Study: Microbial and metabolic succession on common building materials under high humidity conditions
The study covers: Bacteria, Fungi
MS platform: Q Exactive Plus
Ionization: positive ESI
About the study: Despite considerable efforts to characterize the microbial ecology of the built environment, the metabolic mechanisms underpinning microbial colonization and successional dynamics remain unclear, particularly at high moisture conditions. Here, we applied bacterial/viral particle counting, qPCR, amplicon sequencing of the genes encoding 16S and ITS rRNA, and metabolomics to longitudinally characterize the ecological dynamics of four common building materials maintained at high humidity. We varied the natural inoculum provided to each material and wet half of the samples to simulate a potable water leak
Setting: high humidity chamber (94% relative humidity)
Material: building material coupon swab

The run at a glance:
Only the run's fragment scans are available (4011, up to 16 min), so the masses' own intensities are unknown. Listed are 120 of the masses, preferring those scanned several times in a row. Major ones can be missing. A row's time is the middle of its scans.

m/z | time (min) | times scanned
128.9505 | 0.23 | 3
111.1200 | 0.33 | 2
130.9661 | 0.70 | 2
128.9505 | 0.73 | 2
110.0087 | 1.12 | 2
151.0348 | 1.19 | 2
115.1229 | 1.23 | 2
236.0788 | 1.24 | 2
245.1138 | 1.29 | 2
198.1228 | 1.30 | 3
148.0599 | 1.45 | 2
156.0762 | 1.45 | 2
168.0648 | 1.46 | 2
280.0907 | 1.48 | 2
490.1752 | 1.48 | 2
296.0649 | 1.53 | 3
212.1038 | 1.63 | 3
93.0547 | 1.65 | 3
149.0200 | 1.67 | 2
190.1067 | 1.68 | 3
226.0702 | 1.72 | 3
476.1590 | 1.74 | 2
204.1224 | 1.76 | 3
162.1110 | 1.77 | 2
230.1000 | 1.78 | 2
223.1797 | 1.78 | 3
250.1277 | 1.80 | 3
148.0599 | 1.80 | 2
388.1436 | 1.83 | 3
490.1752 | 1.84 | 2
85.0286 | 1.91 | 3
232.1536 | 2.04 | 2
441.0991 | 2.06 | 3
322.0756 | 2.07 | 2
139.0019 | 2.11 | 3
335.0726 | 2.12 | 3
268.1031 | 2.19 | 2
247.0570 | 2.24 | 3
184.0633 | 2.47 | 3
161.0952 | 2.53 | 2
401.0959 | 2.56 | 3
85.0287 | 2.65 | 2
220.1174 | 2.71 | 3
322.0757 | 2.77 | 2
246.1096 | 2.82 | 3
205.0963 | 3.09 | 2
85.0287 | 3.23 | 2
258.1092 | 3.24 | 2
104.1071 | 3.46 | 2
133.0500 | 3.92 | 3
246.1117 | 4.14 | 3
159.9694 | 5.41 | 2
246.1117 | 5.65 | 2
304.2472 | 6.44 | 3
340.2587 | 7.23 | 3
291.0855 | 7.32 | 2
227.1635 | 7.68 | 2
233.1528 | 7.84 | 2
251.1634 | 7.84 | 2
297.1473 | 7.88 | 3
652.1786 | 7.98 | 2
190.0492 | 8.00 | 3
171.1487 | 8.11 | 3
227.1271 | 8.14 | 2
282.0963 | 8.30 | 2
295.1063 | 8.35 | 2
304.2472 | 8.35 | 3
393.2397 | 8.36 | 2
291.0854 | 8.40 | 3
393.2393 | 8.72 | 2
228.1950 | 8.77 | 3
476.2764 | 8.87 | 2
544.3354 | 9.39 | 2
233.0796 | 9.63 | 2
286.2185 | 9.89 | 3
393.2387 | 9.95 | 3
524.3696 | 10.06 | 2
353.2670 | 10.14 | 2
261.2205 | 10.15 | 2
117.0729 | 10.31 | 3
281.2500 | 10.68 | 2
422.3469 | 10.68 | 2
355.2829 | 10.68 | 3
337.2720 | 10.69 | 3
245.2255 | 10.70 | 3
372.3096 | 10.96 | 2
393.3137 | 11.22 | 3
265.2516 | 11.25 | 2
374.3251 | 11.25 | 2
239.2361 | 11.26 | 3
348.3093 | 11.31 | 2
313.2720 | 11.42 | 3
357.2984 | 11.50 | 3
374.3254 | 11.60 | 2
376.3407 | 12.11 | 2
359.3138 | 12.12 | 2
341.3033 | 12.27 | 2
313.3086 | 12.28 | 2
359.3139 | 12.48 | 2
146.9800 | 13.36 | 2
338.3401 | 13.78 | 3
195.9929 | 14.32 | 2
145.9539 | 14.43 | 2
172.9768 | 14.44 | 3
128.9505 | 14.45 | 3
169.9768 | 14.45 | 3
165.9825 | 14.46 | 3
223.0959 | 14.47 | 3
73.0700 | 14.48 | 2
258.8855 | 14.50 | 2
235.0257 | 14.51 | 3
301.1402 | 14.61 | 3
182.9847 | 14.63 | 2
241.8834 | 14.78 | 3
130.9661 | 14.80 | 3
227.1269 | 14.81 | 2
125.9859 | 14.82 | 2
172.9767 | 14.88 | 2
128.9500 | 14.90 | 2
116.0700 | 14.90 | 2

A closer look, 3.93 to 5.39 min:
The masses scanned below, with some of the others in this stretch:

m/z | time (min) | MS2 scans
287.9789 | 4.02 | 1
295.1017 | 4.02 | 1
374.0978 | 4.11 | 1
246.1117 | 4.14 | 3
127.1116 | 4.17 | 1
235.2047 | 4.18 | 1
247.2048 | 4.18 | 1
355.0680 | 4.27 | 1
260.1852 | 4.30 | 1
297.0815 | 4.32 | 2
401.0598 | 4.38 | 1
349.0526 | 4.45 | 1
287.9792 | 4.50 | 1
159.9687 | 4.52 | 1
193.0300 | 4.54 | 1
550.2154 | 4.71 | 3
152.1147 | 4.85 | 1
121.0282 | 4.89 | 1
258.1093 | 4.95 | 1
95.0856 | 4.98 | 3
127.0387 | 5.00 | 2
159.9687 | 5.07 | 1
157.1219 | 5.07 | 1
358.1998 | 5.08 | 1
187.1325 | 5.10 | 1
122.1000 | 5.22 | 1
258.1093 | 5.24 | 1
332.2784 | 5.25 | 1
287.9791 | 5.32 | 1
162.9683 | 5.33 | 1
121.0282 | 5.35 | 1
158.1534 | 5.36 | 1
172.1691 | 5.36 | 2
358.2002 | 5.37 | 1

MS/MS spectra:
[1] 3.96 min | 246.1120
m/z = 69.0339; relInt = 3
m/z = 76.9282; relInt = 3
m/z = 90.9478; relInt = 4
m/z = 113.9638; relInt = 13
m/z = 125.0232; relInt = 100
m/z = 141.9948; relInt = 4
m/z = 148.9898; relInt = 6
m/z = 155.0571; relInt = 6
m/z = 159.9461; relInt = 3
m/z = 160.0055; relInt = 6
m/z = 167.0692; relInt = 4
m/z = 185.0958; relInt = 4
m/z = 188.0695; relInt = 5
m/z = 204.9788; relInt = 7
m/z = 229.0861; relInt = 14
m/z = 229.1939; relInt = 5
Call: The ion is C14H16NO3+. A better scan would help confirm this.
Assigned peaks:
  229.0861 C14H13O3+ (NH3 lost)
  125.0232 C6H5O3+

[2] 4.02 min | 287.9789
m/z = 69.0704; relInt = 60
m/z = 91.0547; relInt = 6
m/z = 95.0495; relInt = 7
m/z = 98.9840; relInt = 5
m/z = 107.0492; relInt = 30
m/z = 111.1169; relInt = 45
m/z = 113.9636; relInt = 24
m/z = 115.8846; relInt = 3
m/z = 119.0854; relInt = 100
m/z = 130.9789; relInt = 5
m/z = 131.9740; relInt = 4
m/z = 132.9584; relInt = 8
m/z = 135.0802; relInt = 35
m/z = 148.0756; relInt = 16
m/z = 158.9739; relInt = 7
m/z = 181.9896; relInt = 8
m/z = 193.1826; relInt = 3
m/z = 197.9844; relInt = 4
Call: By mass alone: 69.0704 C5H9+.

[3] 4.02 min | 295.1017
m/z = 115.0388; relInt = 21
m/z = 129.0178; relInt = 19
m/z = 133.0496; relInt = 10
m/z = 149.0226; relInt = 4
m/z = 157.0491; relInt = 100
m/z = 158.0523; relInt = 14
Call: Best ion formula, uncertain: C11H19O9+.
Assigned peaks:
  157.0491 C7H9O4+
  149.0226 C8H5O3+
  133.0496 C5H9O4+
  129.0178 C5H5O4+
  115.0388 C5H7O3+

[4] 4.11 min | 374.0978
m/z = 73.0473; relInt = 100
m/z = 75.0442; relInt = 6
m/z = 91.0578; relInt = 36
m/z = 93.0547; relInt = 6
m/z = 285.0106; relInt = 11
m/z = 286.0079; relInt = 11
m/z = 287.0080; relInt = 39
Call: Likely metal adduct ion.

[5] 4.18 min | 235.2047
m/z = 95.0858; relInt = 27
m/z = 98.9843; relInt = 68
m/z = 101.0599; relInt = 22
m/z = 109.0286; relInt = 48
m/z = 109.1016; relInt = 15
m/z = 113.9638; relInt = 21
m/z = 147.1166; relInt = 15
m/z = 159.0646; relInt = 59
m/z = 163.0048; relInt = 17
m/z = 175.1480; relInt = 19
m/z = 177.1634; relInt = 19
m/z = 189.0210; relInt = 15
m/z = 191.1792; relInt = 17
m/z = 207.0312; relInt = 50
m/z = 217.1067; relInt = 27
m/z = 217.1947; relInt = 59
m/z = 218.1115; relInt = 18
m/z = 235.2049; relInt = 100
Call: Best ion formula, uncertain: C16H27O+.

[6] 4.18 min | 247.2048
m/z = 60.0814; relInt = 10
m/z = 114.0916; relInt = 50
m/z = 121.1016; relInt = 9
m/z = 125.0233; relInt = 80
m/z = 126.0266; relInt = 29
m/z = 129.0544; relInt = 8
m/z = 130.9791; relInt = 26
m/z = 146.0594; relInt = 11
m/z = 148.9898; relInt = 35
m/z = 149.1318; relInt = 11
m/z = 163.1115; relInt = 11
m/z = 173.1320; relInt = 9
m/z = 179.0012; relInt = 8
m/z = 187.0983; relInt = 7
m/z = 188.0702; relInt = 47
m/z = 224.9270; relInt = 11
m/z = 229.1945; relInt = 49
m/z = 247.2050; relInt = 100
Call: Neutral losses: H2O to 229.1945. By mass alone: 173.1320 C13H17+, 149.1318 C11H17+, 121.1016 C9H13+.

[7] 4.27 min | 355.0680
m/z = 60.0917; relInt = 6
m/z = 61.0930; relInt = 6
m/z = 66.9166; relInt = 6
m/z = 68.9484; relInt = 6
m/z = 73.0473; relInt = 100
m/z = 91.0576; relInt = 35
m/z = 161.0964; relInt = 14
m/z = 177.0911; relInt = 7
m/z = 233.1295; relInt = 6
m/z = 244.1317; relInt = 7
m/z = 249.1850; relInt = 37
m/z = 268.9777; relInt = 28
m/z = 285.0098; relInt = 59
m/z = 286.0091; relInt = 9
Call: Likely siloxane background ion.

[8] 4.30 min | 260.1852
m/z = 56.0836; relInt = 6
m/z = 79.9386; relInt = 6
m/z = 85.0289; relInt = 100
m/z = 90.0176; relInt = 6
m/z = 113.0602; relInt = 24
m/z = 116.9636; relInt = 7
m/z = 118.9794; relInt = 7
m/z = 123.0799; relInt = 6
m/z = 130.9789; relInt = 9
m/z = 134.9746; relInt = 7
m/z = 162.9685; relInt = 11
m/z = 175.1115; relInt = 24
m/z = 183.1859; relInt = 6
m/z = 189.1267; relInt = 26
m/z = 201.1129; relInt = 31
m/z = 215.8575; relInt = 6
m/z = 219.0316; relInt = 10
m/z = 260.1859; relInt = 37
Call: Best ion formula, uncertain: C13H26NO4+.
Assigned peaks:
  260.1859 C13H26NO4+ (precursor)
  201.1129 C10H17O4+ (C3H9N lost)
  189.1267 C13H17O+
  175.1115 C12H15O+
  123.0799 C8H11O+
  113.0602 C6H9O2+
  90.0176 C2H4NO3+
  85.0289 C4H5O2+

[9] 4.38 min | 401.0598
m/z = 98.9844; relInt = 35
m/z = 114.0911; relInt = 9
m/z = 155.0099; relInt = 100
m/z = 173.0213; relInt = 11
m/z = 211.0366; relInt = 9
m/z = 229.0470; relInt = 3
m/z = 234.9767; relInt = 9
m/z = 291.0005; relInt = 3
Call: Tentatively bis(glycerophospho)glycerol, O=P(O)(OCC(O)CO)OCC(O)COP(=O)(O)OCC(O)CO (C9H22O13P2, [M+H]+).
Structure candidates for C9H22O13P2 [M+H]+, most likely first:
  bis(glycerophospho)glycerol, O=P(O)(OCC(O)CO)OCC(O)COP(=O)(O)OCC(O)CO, p=60%
  O=P(O)(OCC(O)CO)OP(=O)(OCC(O)CO)OCC(O)CO, p=8%
  not listed, p=32%
Assigned peaks:
  234.9767 C3H9O8P2+
  211.0366 C6H12O6P+
  173.0213 C3H10O6P+
  155.0099 C3H8O5P+
  98.9844 H4O4P+

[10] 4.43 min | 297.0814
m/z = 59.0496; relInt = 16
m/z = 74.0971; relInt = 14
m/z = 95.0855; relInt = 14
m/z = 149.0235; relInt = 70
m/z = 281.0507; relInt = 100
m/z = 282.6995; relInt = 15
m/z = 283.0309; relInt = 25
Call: Likely siloxane background ion.

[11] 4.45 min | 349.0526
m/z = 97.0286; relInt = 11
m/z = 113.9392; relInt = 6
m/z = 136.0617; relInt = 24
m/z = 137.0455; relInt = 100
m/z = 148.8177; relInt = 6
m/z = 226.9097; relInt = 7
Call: [M+H]+ of C10H13N4O8P; a weak lead is Inosine-5'-monophosphate, O=c1nc[nH]c2c1ncn2C1OC(COP(=O)(O)O)C(O)C1O or something close to it.
Structure candidates for C10H13N4O8P [M+H]+, most likely first:
  Inosine-5'-monophosphate, O=c1nc[nH]c2c1ncn2C1OC(COP(=O)(O)O)C(O)C1O, p=34%
  not listed, p=66%
Assigned peaks:
  97.0286 C5H5O2+

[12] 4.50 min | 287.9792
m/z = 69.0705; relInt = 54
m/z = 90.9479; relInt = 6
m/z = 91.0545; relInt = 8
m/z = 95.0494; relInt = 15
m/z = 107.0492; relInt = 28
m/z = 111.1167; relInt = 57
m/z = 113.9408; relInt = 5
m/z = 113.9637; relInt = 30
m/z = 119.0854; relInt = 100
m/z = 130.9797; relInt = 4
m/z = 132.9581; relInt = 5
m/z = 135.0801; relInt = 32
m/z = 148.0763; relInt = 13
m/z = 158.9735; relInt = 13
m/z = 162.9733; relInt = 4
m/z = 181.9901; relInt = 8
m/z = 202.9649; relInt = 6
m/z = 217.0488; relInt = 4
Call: By mass alone: 69.0705 C5H9+.

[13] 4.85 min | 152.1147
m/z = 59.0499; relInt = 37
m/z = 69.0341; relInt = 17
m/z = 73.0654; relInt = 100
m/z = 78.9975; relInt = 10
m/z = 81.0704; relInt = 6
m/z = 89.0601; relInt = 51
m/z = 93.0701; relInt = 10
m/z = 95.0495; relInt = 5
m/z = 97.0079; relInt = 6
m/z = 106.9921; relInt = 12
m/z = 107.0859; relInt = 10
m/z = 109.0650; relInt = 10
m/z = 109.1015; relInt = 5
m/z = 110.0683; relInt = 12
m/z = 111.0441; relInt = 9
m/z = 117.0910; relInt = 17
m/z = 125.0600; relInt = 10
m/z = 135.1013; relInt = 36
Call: Best ion formula, uncertain: C10H15O+. The selected precursor is its M+1 isotope peak.

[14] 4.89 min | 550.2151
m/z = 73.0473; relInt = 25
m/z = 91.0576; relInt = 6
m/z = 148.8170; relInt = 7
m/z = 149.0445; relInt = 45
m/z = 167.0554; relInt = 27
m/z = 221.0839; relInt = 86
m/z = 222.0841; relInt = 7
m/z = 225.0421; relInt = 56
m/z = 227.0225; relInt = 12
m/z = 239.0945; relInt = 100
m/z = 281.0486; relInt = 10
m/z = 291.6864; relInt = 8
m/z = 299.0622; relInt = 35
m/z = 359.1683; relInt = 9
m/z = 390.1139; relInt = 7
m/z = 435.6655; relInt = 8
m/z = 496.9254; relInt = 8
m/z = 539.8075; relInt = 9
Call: Likely siloxane background ion.

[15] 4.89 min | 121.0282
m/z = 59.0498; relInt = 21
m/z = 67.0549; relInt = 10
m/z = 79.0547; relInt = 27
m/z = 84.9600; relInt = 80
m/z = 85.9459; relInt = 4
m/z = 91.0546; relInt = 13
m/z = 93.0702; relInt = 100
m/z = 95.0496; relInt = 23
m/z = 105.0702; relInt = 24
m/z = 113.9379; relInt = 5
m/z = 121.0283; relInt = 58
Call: Best ion formula, uncertain: C7H5O2+. A better scan would help confirm this. Much of the strong signal is not assigned to this ion.

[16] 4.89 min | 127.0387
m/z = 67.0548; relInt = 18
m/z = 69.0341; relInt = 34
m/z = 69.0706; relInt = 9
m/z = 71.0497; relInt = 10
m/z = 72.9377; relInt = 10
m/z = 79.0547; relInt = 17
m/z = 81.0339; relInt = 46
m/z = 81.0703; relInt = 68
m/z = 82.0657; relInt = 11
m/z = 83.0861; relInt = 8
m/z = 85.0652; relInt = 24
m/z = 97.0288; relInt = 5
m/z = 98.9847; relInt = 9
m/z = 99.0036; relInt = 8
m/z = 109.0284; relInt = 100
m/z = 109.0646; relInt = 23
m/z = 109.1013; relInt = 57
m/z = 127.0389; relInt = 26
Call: The ion is C6H7O3+.

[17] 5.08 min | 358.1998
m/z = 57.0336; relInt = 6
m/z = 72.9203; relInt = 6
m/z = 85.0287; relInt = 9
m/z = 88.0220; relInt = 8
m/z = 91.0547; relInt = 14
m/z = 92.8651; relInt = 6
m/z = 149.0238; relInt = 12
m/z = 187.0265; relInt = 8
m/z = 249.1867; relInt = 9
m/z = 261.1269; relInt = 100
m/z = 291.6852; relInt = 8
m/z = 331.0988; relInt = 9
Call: Best ion formula, uncertain: C21H28NO4+.
Assigned peaks:
  261.1269 C19H17O+
  149.0238 C8H5O3+
  91.0547 C7H7+
  85.0287 C4H5O2+
  57.0336 C3H5O+

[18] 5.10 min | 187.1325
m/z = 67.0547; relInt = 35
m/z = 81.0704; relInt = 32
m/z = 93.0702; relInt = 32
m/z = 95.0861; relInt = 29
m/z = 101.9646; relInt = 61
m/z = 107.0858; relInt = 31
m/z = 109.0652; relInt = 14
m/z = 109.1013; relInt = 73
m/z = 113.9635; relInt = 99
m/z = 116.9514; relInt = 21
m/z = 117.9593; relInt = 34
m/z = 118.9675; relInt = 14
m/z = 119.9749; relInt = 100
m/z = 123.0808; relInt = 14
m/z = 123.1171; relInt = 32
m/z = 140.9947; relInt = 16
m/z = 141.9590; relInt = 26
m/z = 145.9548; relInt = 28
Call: Ion C10H19O3+, likely [M+H]+ of C10H18O3; structure open. Much of the strong signal is not assigned to this ion.

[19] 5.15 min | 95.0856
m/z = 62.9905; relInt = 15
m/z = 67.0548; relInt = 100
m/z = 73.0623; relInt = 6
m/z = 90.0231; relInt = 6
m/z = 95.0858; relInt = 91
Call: Best ion formula, uncertain: C7H11+. A better scan would help confirm this.
Assigned peaks:
  95.0858 C7H11+ (precursor)
  67.0548 C5H7+ (C2H4 lost)

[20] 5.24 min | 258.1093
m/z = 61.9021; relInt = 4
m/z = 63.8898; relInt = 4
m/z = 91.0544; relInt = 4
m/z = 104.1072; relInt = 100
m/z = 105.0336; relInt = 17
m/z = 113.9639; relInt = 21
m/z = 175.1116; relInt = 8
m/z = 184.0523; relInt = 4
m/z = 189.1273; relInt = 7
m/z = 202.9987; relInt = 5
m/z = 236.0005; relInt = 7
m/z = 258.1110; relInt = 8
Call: Best ion formula, uncertain: C8H21NO6P+. Likely class: Glycerophospholipids.
Assigned peaks:
  258.1110 C8H21NO6P+ (precursor)
  105.0336 C7H5O+
  104.1072 C5H14NO+
  91.0544 C7H7+

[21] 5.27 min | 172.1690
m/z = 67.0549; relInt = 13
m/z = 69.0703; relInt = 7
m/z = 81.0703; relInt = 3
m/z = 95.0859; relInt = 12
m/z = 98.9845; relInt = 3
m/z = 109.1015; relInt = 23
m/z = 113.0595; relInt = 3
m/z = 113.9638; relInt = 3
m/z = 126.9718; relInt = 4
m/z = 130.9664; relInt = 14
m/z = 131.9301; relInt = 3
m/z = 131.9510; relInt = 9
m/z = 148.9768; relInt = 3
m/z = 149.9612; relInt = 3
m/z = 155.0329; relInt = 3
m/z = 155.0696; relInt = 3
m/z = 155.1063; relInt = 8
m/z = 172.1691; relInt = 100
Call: Ion C10H22NO+, likely [M+H]+ of C10H21NO; structure open.
Assigned peaks:
  172.1691 C10H22NO+ (precursor)
  109.1015 C8H13+
  95.0859 C7H11+
  81.0703 C6H9+
  69.0703 C5H9+
  67.0549 C5H7+

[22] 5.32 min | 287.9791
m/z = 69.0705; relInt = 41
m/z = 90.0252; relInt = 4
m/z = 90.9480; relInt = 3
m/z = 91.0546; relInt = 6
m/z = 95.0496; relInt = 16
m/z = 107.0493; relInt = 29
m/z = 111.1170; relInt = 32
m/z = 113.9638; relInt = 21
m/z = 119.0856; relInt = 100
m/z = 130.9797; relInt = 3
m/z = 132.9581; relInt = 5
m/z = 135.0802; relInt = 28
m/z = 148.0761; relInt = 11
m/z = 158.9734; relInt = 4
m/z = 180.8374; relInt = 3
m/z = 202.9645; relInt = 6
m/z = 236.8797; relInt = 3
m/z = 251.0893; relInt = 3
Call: By mass alone: 69.0705 C5H9+.

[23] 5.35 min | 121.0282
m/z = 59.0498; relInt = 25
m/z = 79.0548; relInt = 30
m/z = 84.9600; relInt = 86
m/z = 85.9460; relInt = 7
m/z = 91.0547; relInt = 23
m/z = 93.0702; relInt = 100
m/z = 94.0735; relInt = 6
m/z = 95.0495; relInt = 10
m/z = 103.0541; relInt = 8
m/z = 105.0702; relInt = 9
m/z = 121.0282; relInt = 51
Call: Best ion formula, uncertain: C7H5O2+. A better scan would help confirm this. Much of the strong signal is not assigned to this ion.

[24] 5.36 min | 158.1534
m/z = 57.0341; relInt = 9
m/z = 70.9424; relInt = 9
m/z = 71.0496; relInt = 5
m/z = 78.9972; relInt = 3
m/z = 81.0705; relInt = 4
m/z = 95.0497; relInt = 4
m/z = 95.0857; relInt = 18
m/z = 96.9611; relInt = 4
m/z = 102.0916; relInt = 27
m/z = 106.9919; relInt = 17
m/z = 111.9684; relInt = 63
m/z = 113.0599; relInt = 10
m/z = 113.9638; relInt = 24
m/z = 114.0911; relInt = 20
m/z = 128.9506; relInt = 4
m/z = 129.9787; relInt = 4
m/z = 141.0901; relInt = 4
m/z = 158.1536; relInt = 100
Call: Best ion formula, uncertain: C9H20NO+.

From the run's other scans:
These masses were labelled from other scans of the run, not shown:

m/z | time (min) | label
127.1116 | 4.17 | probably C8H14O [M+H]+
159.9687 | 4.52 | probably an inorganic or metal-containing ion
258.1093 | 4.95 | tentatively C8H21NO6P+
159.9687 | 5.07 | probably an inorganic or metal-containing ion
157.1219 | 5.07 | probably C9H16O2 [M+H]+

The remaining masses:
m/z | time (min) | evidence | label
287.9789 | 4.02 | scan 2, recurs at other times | unknown (perhaps background, or a peak's tail)
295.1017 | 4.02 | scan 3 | tentatively C11H19O9+
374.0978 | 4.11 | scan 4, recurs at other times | probably a metal adduct ion (perhaps background, or a peak's tail)
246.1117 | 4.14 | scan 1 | probably C14H16NO3+
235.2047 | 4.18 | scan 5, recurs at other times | tentatively C16H27O+ (perhaps background, or a peak's tail)
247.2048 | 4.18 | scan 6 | unknown
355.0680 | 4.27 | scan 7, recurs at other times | probably a siloxane background ion (perhaps background, or a peak's tail)
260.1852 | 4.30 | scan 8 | tentatively C13H26NO4+
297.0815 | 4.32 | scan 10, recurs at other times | probably a siloxane background ion (perhaps background, or a peak's tail)
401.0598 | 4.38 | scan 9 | tentatively bis(glycerophospho)glycerol, C9H22O13P2 [M+H]+
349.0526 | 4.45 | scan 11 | tentatively Inosine-5'-monophosphate or an isomer, C10H13N4O8P [M+H]+
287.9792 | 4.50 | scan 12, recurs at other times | unknown (perhaps background, or a peak's tail)
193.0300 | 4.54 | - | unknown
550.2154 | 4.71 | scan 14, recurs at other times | probably a siloxane background ion (perhaps background, or a peak's tail)
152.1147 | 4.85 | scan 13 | perhaps an isotope peak of C10H15O+
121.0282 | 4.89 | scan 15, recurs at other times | tentatively C7H5O2+ (the spectrum may be mixed) (perhaps background, or a peak's tail)
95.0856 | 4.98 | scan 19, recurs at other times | tentatively C7H11+ (perhaps background, or a peak's tail)
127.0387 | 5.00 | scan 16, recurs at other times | probably C6H7O3+ (perhaps background, or a peak's tail)
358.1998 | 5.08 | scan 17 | tentatively C21H28NO4+
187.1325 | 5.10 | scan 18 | probably C10H18O3 [M+H]+ (the spectrum may be mixed)
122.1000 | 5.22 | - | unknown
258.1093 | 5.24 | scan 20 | tentatively C8H21NO6P+
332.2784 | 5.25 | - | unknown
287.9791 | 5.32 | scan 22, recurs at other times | unknown (perhaps background, or a peak's tail)
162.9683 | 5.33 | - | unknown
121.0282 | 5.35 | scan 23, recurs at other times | tentatively C7H5O2+ (the spectrum may be mixed) (perhaps background, or a peak's tail)
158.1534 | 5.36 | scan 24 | tentatively C9H20NO+
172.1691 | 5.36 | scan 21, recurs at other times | probably C10H21NO [M+H]+ (perhaps background, or a peak's tail)
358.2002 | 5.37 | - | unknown